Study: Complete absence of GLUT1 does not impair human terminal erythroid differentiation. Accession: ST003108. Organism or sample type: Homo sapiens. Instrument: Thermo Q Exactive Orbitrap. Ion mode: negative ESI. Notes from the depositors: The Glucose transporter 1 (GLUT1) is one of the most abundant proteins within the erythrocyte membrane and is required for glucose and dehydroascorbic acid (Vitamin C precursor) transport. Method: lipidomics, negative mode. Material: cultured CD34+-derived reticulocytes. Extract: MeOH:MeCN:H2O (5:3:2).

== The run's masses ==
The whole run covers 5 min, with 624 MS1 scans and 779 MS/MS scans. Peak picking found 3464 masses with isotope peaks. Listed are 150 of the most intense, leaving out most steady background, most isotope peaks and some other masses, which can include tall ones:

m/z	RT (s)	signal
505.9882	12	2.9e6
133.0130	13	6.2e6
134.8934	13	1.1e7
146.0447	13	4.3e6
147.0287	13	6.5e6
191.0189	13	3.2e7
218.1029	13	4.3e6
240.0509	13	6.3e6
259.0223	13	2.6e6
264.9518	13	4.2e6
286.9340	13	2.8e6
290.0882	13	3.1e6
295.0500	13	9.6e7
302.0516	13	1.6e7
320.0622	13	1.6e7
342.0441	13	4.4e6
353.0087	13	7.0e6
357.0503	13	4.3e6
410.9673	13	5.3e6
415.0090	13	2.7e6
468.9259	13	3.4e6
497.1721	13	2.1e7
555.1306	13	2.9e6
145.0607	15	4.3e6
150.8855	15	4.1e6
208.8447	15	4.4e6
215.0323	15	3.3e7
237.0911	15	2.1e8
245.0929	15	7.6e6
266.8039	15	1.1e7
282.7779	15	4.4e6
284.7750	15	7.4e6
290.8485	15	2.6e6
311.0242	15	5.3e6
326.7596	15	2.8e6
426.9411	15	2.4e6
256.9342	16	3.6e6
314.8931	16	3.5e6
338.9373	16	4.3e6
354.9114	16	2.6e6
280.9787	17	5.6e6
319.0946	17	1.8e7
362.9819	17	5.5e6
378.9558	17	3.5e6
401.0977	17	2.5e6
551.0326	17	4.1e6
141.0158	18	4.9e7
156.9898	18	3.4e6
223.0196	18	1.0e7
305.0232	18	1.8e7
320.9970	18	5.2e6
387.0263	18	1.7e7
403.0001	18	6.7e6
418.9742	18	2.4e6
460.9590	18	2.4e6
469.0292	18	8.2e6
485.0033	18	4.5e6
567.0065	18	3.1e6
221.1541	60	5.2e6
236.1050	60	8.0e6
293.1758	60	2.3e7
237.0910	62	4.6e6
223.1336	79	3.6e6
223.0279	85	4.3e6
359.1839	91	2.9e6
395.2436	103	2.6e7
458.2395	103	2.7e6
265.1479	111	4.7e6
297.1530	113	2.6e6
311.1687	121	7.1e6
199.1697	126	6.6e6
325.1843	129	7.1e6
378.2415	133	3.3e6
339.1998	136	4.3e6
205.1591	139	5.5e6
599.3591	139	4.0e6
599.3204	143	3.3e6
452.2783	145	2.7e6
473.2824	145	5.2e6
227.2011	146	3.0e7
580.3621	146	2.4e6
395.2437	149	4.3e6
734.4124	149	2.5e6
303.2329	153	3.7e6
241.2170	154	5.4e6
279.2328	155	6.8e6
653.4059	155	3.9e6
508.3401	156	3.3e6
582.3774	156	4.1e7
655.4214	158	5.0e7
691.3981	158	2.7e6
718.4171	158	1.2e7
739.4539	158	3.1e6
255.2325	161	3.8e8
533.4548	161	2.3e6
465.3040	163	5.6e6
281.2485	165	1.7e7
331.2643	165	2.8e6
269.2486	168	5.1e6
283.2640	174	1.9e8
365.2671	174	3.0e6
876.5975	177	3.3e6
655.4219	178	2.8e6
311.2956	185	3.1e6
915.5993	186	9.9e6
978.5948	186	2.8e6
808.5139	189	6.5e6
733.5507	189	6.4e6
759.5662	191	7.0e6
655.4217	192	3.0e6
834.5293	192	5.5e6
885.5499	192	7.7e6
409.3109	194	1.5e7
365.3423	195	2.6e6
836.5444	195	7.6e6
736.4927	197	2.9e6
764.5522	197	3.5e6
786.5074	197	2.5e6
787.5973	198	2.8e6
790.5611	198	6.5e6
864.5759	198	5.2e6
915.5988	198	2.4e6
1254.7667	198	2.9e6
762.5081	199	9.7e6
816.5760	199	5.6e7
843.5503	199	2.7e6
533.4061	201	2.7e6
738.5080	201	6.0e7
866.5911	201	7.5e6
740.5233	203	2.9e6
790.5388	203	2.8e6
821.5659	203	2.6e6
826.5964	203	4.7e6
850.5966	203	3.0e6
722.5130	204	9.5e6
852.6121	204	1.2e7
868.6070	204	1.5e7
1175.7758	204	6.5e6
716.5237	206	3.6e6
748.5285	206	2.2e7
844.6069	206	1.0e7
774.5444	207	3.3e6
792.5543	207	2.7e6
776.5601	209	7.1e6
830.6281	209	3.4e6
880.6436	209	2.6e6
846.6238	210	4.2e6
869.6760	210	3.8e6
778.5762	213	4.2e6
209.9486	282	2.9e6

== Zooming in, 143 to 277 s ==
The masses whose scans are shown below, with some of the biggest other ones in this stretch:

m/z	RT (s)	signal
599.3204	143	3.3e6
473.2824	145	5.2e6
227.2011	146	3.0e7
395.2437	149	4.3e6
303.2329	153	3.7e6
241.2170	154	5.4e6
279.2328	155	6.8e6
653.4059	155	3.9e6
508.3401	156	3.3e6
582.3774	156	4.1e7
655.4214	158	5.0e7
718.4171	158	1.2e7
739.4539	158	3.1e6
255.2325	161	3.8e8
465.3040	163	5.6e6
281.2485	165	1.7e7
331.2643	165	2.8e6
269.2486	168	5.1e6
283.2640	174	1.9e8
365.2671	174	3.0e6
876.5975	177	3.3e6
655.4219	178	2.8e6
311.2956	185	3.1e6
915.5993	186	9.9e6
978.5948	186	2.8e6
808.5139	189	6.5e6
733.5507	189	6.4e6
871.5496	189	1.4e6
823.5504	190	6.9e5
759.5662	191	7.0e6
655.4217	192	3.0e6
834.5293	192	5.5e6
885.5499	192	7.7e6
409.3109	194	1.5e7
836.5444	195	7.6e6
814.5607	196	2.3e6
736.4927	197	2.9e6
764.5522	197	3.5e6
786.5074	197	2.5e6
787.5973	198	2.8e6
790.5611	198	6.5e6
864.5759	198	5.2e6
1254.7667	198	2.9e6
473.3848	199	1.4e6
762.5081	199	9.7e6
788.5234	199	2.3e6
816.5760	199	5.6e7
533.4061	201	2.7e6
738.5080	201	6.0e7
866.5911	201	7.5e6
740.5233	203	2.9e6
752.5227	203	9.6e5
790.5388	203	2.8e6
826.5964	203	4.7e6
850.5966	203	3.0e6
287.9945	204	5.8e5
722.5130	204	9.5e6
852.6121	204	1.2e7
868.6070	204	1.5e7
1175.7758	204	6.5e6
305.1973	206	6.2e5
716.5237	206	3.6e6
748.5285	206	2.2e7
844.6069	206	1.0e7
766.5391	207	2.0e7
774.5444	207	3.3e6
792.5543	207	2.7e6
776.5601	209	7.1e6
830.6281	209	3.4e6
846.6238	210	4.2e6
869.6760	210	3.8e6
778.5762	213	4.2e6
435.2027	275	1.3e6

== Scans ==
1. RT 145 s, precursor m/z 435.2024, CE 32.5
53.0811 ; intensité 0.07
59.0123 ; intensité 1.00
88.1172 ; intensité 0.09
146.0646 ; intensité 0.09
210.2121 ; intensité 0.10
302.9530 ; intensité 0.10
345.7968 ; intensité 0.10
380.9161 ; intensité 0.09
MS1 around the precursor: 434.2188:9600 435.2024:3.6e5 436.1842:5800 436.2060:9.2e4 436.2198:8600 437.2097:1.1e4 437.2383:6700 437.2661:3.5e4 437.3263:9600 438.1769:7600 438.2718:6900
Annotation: Best ion formula, uncertain: C23H31O8-. Much of the strong signal is not assigned to this ion.

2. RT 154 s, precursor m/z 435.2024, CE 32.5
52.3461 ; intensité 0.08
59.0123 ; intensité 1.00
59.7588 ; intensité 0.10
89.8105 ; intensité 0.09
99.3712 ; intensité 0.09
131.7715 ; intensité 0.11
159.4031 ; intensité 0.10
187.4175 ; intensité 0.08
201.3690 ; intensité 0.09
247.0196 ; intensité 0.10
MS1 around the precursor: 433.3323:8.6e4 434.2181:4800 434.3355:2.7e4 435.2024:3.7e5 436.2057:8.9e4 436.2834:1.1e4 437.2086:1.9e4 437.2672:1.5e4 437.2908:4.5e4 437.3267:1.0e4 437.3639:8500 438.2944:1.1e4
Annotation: Composition C23H31O8-; not identified further. This scan alone may not settle the call. Much of the strong signal is not assigned to this ion.

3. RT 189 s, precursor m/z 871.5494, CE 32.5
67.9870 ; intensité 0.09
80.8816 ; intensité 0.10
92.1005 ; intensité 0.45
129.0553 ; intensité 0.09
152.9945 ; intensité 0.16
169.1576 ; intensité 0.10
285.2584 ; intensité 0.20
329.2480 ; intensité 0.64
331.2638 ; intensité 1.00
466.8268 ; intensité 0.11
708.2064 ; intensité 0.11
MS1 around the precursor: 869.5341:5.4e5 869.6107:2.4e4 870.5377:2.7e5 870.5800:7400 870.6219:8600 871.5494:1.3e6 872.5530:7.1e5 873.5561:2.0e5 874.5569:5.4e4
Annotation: [M-H]- of PG 22:4_22:5, C50H81O10P (rule-based lipid annotation). Chain lengths come from the fragments; sn-positions and double-bond positions are open.
Peaks:
  331.2638 = C22H35O2-
  329.2480 = C22H33O2-
  285.2584 = C21H33-
  152.9945 = C3H6O5P-
  129.0553 = C6H9O3-

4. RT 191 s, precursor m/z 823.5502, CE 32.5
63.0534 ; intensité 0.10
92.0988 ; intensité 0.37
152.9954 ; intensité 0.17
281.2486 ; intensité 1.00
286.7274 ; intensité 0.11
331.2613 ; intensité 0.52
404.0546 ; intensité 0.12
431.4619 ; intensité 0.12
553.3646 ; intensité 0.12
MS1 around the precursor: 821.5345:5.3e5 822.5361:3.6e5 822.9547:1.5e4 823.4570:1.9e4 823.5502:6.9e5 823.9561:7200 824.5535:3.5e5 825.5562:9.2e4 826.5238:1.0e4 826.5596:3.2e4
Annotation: phosphatidylglycerol (or its isomer BMP); PG 18:1_22:4; C46H81O10P; [M-H]-.
Peaks:
  553.3646 = C31H54O6P-
  331.2613 = C22H35O2-
  152.9954 = C3H6O5P-

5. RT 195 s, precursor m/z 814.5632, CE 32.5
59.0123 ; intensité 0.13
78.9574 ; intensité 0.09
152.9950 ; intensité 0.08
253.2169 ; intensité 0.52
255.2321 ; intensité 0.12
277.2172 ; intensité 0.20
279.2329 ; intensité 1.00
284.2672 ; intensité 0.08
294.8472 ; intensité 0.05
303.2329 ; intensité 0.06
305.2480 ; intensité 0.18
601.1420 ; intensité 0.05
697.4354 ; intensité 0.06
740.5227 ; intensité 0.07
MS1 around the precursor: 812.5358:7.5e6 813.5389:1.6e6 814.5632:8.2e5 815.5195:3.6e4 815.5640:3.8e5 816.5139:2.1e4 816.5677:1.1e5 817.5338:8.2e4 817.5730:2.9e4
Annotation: [M+CH3COO]- of PC 16:1_18:2, C42H78NO8P (rule-based lipid annotation).
Peaks:
  305.2480 = C20H33O2-
  255.2321 = C16H31O2-
  253.2169 = C16H29O2-
  152.9950 = C3H6O5P-

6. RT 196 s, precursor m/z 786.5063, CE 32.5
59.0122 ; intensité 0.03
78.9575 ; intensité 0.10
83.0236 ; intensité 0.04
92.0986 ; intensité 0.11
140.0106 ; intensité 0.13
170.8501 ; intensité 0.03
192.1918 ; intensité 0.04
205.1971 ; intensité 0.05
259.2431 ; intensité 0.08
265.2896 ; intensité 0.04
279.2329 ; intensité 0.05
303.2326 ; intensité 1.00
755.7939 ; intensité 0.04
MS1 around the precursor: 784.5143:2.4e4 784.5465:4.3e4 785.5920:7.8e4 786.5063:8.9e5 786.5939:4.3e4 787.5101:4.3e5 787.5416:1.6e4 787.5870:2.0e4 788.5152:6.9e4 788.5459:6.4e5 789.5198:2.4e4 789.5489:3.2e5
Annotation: Lipid PE 38:5 (C43H76NO8P, [M+Na-2H]-); chains and positions are not fixed. This ion alone may not settle the call. Estimated probability 0.93.

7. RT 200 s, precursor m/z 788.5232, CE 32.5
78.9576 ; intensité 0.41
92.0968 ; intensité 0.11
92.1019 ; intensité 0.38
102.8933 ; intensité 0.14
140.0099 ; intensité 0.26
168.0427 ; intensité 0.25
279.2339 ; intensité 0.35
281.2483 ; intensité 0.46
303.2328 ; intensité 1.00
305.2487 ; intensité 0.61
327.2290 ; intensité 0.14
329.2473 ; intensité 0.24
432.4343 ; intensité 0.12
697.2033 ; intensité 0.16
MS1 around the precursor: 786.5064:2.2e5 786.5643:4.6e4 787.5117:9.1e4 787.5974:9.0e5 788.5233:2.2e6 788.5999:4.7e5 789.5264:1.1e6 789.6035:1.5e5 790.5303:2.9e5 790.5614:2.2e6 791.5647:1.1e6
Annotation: Best ion formula, uncertain: C43H76NNaO8P-. This ion alone may not settle the call.

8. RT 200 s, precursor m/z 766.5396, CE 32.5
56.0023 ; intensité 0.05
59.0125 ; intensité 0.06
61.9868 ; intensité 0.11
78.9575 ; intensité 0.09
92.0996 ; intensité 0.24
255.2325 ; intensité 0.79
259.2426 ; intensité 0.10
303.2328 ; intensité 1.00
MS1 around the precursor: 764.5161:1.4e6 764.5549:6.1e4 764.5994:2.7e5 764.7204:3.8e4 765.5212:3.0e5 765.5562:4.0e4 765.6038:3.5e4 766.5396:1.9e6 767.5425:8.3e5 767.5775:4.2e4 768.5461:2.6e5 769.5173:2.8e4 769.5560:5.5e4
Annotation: Composition C43H77NO8P-; not identified further. Estimated probability 1.00. Likely class: Glycerophospholipids.
Peaks:
  259.2426 = C19H31-
  255.2325 = C16H31O2-

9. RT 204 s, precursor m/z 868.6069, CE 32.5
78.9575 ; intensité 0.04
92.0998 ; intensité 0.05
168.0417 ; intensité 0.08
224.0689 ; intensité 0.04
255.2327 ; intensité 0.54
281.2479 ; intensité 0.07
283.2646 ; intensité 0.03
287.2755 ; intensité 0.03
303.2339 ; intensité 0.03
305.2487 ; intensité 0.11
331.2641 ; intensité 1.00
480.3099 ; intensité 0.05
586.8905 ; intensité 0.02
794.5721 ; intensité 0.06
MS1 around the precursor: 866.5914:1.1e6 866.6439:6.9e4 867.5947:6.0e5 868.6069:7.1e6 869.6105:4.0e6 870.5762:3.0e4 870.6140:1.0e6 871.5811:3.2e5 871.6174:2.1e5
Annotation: Composition C48H87NO10P-; not identified further. Estimated probability 1.00. Likely class: Glycerophospholipids.
Peaks:
  281.2479 = C18H33O2-
  168.0417 = C4H11NO4P-

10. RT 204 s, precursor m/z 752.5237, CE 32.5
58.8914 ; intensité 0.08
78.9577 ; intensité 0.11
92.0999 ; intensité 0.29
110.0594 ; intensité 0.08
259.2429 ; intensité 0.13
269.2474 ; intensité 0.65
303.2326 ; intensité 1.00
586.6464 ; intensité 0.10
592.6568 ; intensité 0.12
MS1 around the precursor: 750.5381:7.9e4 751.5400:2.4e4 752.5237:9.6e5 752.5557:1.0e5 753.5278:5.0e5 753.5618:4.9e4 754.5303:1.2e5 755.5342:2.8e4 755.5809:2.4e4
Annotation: Ion C42H75NO8P-, likely [M-H]- of C42H76NO8P; structure open. Estimated probability 0.97. Likely class: Glycerophospholipids.
Peaks:
  269.2474 = C17H33O2-
  78.9577 = O3P-

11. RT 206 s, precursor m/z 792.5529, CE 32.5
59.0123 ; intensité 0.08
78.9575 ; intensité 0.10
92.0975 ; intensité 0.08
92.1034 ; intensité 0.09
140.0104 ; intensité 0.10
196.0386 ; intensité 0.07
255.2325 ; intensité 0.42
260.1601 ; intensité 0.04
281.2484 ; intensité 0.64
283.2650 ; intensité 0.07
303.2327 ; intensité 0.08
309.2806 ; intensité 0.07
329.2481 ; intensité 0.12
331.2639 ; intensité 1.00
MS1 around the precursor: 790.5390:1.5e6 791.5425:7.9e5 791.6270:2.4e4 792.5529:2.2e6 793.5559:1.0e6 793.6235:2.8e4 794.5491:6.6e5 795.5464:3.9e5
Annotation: phosphatidylethanolamine; PE 18:1_22:4; C45H80NO8P; [M-H]-.
Peaks:
  329.2481 = C22H33O2-
  255.2325 = C16H31O2-
  140.0104 = C2H7NO4P-

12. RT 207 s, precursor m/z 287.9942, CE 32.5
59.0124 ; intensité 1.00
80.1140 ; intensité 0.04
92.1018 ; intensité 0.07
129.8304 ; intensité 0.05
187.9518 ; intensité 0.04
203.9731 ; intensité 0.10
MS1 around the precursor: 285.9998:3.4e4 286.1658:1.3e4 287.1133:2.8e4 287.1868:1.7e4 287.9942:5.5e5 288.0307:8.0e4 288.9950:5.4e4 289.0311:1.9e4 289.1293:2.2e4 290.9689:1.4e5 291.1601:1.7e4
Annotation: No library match. Formula candidates: C8H8N3O5P2- 0.16.

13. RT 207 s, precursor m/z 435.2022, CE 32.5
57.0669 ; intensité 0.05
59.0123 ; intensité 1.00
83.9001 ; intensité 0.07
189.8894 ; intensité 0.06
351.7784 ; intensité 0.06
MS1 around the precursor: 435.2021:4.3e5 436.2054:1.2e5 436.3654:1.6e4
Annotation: Best ion formula, uncertain: C23H31O8-. Much of the strong signal is not assigned to this ion.

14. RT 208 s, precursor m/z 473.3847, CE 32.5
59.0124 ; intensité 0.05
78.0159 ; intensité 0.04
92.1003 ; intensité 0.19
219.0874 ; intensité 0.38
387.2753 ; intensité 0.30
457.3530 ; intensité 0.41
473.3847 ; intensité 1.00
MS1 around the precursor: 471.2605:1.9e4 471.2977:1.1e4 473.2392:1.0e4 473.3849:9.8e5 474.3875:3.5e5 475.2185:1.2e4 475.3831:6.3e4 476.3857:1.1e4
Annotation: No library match. Formula candidates: C28H49N4O2- 0.11.

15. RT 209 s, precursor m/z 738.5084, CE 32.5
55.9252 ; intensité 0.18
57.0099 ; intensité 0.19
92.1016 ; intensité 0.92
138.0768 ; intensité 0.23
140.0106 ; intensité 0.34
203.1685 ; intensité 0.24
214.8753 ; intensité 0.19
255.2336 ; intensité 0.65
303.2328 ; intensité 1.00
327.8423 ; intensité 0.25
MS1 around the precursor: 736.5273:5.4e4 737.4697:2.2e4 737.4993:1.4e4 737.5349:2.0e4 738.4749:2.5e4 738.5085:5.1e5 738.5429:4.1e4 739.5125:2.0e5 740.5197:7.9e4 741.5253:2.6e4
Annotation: Probably PE 36:4, C41H74NO8P, as [M-H]-.

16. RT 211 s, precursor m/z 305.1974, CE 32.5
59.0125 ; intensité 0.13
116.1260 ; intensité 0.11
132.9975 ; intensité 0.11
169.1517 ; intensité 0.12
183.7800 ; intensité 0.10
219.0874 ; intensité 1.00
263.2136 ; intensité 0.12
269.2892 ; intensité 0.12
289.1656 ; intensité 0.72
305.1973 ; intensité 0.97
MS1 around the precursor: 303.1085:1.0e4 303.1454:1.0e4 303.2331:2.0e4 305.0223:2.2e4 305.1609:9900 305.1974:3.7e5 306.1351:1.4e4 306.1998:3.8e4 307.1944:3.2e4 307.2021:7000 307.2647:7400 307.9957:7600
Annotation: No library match. Formula candidates: C16H25N4O2- 0.14.

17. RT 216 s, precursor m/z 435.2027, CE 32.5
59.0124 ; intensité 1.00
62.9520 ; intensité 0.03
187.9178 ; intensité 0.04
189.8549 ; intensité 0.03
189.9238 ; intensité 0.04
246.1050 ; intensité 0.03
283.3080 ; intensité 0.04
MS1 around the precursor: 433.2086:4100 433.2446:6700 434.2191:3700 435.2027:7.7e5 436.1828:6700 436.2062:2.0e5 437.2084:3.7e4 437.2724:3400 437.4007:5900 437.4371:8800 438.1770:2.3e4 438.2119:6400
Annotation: Best ion formula, uncertain: C23H31O8-. This scan alone may not settle the call.

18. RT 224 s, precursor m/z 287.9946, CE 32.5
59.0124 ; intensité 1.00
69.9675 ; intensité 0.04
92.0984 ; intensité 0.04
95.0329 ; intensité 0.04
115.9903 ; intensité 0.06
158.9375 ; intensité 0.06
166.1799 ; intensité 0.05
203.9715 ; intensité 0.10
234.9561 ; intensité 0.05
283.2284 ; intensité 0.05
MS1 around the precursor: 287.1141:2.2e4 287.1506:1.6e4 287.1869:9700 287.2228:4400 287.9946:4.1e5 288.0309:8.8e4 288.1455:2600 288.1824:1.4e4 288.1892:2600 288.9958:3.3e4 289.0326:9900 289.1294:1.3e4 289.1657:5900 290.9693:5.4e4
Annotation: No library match. Formula candidates: C8H8N3O5P2- 0.15.

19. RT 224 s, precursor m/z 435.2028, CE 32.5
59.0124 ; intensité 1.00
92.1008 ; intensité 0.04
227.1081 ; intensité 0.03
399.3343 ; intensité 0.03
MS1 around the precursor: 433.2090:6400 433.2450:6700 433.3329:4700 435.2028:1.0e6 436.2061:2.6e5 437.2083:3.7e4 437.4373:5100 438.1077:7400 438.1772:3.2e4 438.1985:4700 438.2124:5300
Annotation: Best ion formula, uncertain: C23H31O8-. This scan alone may not settle the call.

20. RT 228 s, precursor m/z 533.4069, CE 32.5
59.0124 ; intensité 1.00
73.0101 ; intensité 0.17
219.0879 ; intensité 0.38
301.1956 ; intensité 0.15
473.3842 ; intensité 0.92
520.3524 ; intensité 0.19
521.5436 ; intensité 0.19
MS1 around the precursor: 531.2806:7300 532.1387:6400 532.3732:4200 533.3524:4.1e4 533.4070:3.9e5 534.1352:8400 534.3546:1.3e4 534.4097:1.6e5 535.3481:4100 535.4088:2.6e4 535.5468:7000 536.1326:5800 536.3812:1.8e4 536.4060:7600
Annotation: Best ion formula, uncertain: C30H53N4O4-. This scan alone may not settle the call. Estimated probability 0.81.
Peaks:
  473.3842 = C28H49N4O2- (C2H4O2 lost)
  219.0879 = C10H11N4O2-

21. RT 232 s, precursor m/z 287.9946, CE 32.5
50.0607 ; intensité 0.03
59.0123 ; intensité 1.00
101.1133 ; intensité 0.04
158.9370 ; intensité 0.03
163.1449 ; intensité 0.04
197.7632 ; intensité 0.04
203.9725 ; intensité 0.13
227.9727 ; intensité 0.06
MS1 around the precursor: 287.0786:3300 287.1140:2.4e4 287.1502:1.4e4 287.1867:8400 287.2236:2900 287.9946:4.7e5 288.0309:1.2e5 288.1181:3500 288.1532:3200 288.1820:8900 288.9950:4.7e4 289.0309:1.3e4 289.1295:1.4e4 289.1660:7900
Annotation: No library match. Formula candidates: C8H8N3O5P2- 0.37.

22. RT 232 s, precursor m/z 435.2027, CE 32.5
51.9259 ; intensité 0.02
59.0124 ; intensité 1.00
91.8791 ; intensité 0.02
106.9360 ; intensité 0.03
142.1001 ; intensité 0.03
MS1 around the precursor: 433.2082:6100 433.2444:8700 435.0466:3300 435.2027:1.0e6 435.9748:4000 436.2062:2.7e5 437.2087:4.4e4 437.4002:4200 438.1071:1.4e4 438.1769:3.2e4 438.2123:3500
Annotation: Best ion formula, uncertain: C23H31O8-. Much of the strong signal is not assigned to this ion.

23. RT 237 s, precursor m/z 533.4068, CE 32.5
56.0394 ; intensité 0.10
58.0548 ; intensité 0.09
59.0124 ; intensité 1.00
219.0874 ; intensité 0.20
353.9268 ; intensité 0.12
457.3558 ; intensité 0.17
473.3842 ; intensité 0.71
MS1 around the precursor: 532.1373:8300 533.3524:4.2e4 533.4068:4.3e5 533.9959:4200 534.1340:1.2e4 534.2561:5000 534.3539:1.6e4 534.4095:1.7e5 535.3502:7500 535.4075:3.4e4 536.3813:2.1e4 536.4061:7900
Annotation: Best ion formula, uncertain: C30H53N4O4-. This scan alone may not settle the call. Estimated probability 0.81.
Peaks:
  473.3842 = C28H49N4O2- (C2H4O2 lost)
  219.0874 = C10H11N4O2-

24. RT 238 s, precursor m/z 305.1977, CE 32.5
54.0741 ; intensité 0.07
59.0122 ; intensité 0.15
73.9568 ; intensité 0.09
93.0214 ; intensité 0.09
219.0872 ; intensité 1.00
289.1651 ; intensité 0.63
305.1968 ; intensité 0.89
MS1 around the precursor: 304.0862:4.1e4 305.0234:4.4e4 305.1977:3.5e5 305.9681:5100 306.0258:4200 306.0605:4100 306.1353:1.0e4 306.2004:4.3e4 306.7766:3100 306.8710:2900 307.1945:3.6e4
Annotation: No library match. Formula candidates: C16H25N4O2- 0.64. The first would be C16H26N4O2 as [M-H]-. Assuming C16H25N4O2-: fragment formulas: 289.1651 C15H21N4O2-, 219.0872 C10H11N4O2-.

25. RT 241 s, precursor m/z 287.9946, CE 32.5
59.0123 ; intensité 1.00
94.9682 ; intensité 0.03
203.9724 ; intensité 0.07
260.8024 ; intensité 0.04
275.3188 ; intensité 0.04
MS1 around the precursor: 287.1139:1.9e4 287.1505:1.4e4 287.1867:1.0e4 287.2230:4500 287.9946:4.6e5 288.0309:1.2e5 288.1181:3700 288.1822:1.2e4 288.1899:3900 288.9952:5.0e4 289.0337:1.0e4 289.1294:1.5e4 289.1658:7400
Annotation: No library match. Formula candidates: C8H8N3O5P2- 0.23.

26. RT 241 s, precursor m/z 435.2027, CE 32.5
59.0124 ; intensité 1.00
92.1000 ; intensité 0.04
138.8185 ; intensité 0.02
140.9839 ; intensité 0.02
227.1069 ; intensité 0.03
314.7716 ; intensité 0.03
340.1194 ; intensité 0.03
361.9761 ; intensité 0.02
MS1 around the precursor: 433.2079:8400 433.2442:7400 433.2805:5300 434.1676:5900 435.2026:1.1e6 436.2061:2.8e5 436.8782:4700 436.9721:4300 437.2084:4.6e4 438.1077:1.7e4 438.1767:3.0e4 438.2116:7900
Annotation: Best ion formula, uncertain: C23H31O8-. This scan alone may not settle the call.

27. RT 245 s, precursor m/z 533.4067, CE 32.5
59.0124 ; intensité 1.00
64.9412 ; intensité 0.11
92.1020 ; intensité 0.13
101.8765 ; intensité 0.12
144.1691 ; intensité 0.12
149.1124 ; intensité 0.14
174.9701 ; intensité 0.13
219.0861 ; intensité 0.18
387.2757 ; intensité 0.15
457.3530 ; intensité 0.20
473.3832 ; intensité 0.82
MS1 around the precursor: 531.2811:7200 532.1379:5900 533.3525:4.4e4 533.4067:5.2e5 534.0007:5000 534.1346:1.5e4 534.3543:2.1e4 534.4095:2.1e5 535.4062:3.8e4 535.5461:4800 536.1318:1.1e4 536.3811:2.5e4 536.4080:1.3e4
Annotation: Best ion formula, uncertain: C30H53N4O4-. This scan alone may not settle the call. Estimated probability 0.81.
Peaks:
  473.3832 = C28H49N4O2- (C2H4O2 lost)
  457.3530 = C27H45N4O2- (C3H8O2 lost)

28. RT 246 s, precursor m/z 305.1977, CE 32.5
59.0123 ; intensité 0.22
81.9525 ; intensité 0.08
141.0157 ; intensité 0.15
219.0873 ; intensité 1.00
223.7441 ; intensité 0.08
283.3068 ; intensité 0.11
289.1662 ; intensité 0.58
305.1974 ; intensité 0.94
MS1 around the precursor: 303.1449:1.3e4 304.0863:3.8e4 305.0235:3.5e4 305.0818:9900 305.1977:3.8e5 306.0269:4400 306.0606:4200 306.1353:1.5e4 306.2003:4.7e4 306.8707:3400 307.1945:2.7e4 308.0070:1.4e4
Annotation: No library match. Formula candidates: C16H25N4O2- 0.48.

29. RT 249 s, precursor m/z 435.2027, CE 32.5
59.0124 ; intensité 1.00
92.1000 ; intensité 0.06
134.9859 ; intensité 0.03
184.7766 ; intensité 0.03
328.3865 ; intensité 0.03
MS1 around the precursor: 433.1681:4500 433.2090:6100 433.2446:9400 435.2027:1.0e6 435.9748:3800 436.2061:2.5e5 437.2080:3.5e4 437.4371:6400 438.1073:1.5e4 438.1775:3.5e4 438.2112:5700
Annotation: Best ion formula, uncertain: C23H31O8-.

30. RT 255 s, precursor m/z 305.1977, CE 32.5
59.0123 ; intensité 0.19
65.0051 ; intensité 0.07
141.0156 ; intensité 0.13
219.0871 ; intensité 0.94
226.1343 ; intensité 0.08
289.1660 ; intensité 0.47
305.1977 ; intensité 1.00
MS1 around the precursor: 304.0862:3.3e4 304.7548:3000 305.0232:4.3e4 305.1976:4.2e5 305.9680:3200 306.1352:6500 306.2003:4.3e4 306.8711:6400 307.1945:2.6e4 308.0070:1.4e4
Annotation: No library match. Formula candidates: C16H25N4O2- 0.64. The first would be C16H26N4O2 as [M-H]-. Assuming C16H25N4O2-: peaks explained: 289.1660 C15H21N4O2-, 226.1343 C14H16N3-, 219.0871 C10H11N4O2-.

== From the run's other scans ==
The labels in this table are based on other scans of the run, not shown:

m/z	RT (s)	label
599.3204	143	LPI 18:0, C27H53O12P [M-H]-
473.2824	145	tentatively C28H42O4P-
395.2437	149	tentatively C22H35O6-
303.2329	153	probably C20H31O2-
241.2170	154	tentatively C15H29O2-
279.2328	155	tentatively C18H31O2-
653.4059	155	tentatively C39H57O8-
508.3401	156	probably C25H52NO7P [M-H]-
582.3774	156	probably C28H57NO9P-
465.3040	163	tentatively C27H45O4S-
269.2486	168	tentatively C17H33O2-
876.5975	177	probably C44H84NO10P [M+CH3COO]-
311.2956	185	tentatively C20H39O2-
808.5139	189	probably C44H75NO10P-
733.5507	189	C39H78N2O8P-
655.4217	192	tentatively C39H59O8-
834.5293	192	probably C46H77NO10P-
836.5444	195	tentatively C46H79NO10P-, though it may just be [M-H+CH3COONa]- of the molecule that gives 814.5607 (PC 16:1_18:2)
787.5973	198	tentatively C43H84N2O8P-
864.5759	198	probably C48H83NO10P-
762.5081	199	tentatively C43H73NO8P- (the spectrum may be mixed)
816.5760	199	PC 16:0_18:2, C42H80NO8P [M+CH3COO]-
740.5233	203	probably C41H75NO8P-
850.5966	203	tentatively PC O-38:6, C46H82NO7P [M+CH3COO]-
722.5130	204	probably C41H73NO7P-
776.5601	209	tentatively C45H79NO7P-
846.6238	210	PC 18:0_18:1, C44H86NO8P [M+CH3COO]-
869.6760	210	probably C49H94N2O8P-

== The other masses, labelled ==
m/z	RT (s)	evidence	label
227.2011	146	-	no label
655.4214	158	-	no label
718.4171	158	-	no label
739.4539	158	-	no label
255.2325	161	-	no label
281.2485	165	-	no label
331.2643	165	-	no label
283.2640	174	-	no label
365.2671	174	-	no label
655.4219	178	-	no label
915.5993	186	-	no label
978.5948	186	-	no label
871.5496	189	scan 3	PG 22:4_22:5 or its isomer BMP, C50H81O10P [M-H]-
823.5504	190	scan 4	PG 18:1_22:4 or its isomer BMP, C46H81O10P [M-H]-
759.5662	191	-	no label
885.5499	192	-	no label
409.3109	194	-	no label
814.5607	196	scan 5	PC 16:1_18:2, C42H78NO8P [M+CH3COO]-
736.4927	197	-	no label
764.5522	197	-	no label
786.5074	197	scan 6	likely PE 38:5, C43H76NO8P [M+Na-2H]-
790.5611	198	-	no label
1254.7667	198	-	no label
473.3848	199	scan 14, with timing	probably an in-source fragment of the molecule that gives 533.4061 (tentatively C30H53N4O4-)
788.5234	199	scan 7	tentatively C43H76NNaO8P-
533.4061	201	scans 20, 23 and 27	tentatively C30H53N4O4-
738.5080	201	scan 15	likely PE 36:4, C41H74NO8P [M-H]-
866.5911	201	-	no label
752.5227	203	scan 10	probably C42H76NO8P [M-H]-
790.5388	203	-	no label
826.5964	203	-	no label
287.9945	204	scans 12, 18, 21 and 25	no label
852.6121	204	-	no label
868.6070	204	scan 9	C48H87NO10P-
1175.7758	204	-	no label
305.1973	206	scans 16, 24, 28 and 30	no label
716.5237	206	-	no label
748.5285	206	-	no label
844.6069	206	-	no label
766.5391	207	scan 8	C43H77NO8P-
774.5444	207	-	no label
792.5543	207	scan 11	PE 18:1_22:4, C45H80NO8P [M-H]-
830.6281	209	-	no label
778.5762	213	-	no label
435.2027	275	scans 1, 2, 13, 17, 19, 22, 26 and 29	tentatively C23H31O8- (the spectrum may be mixed)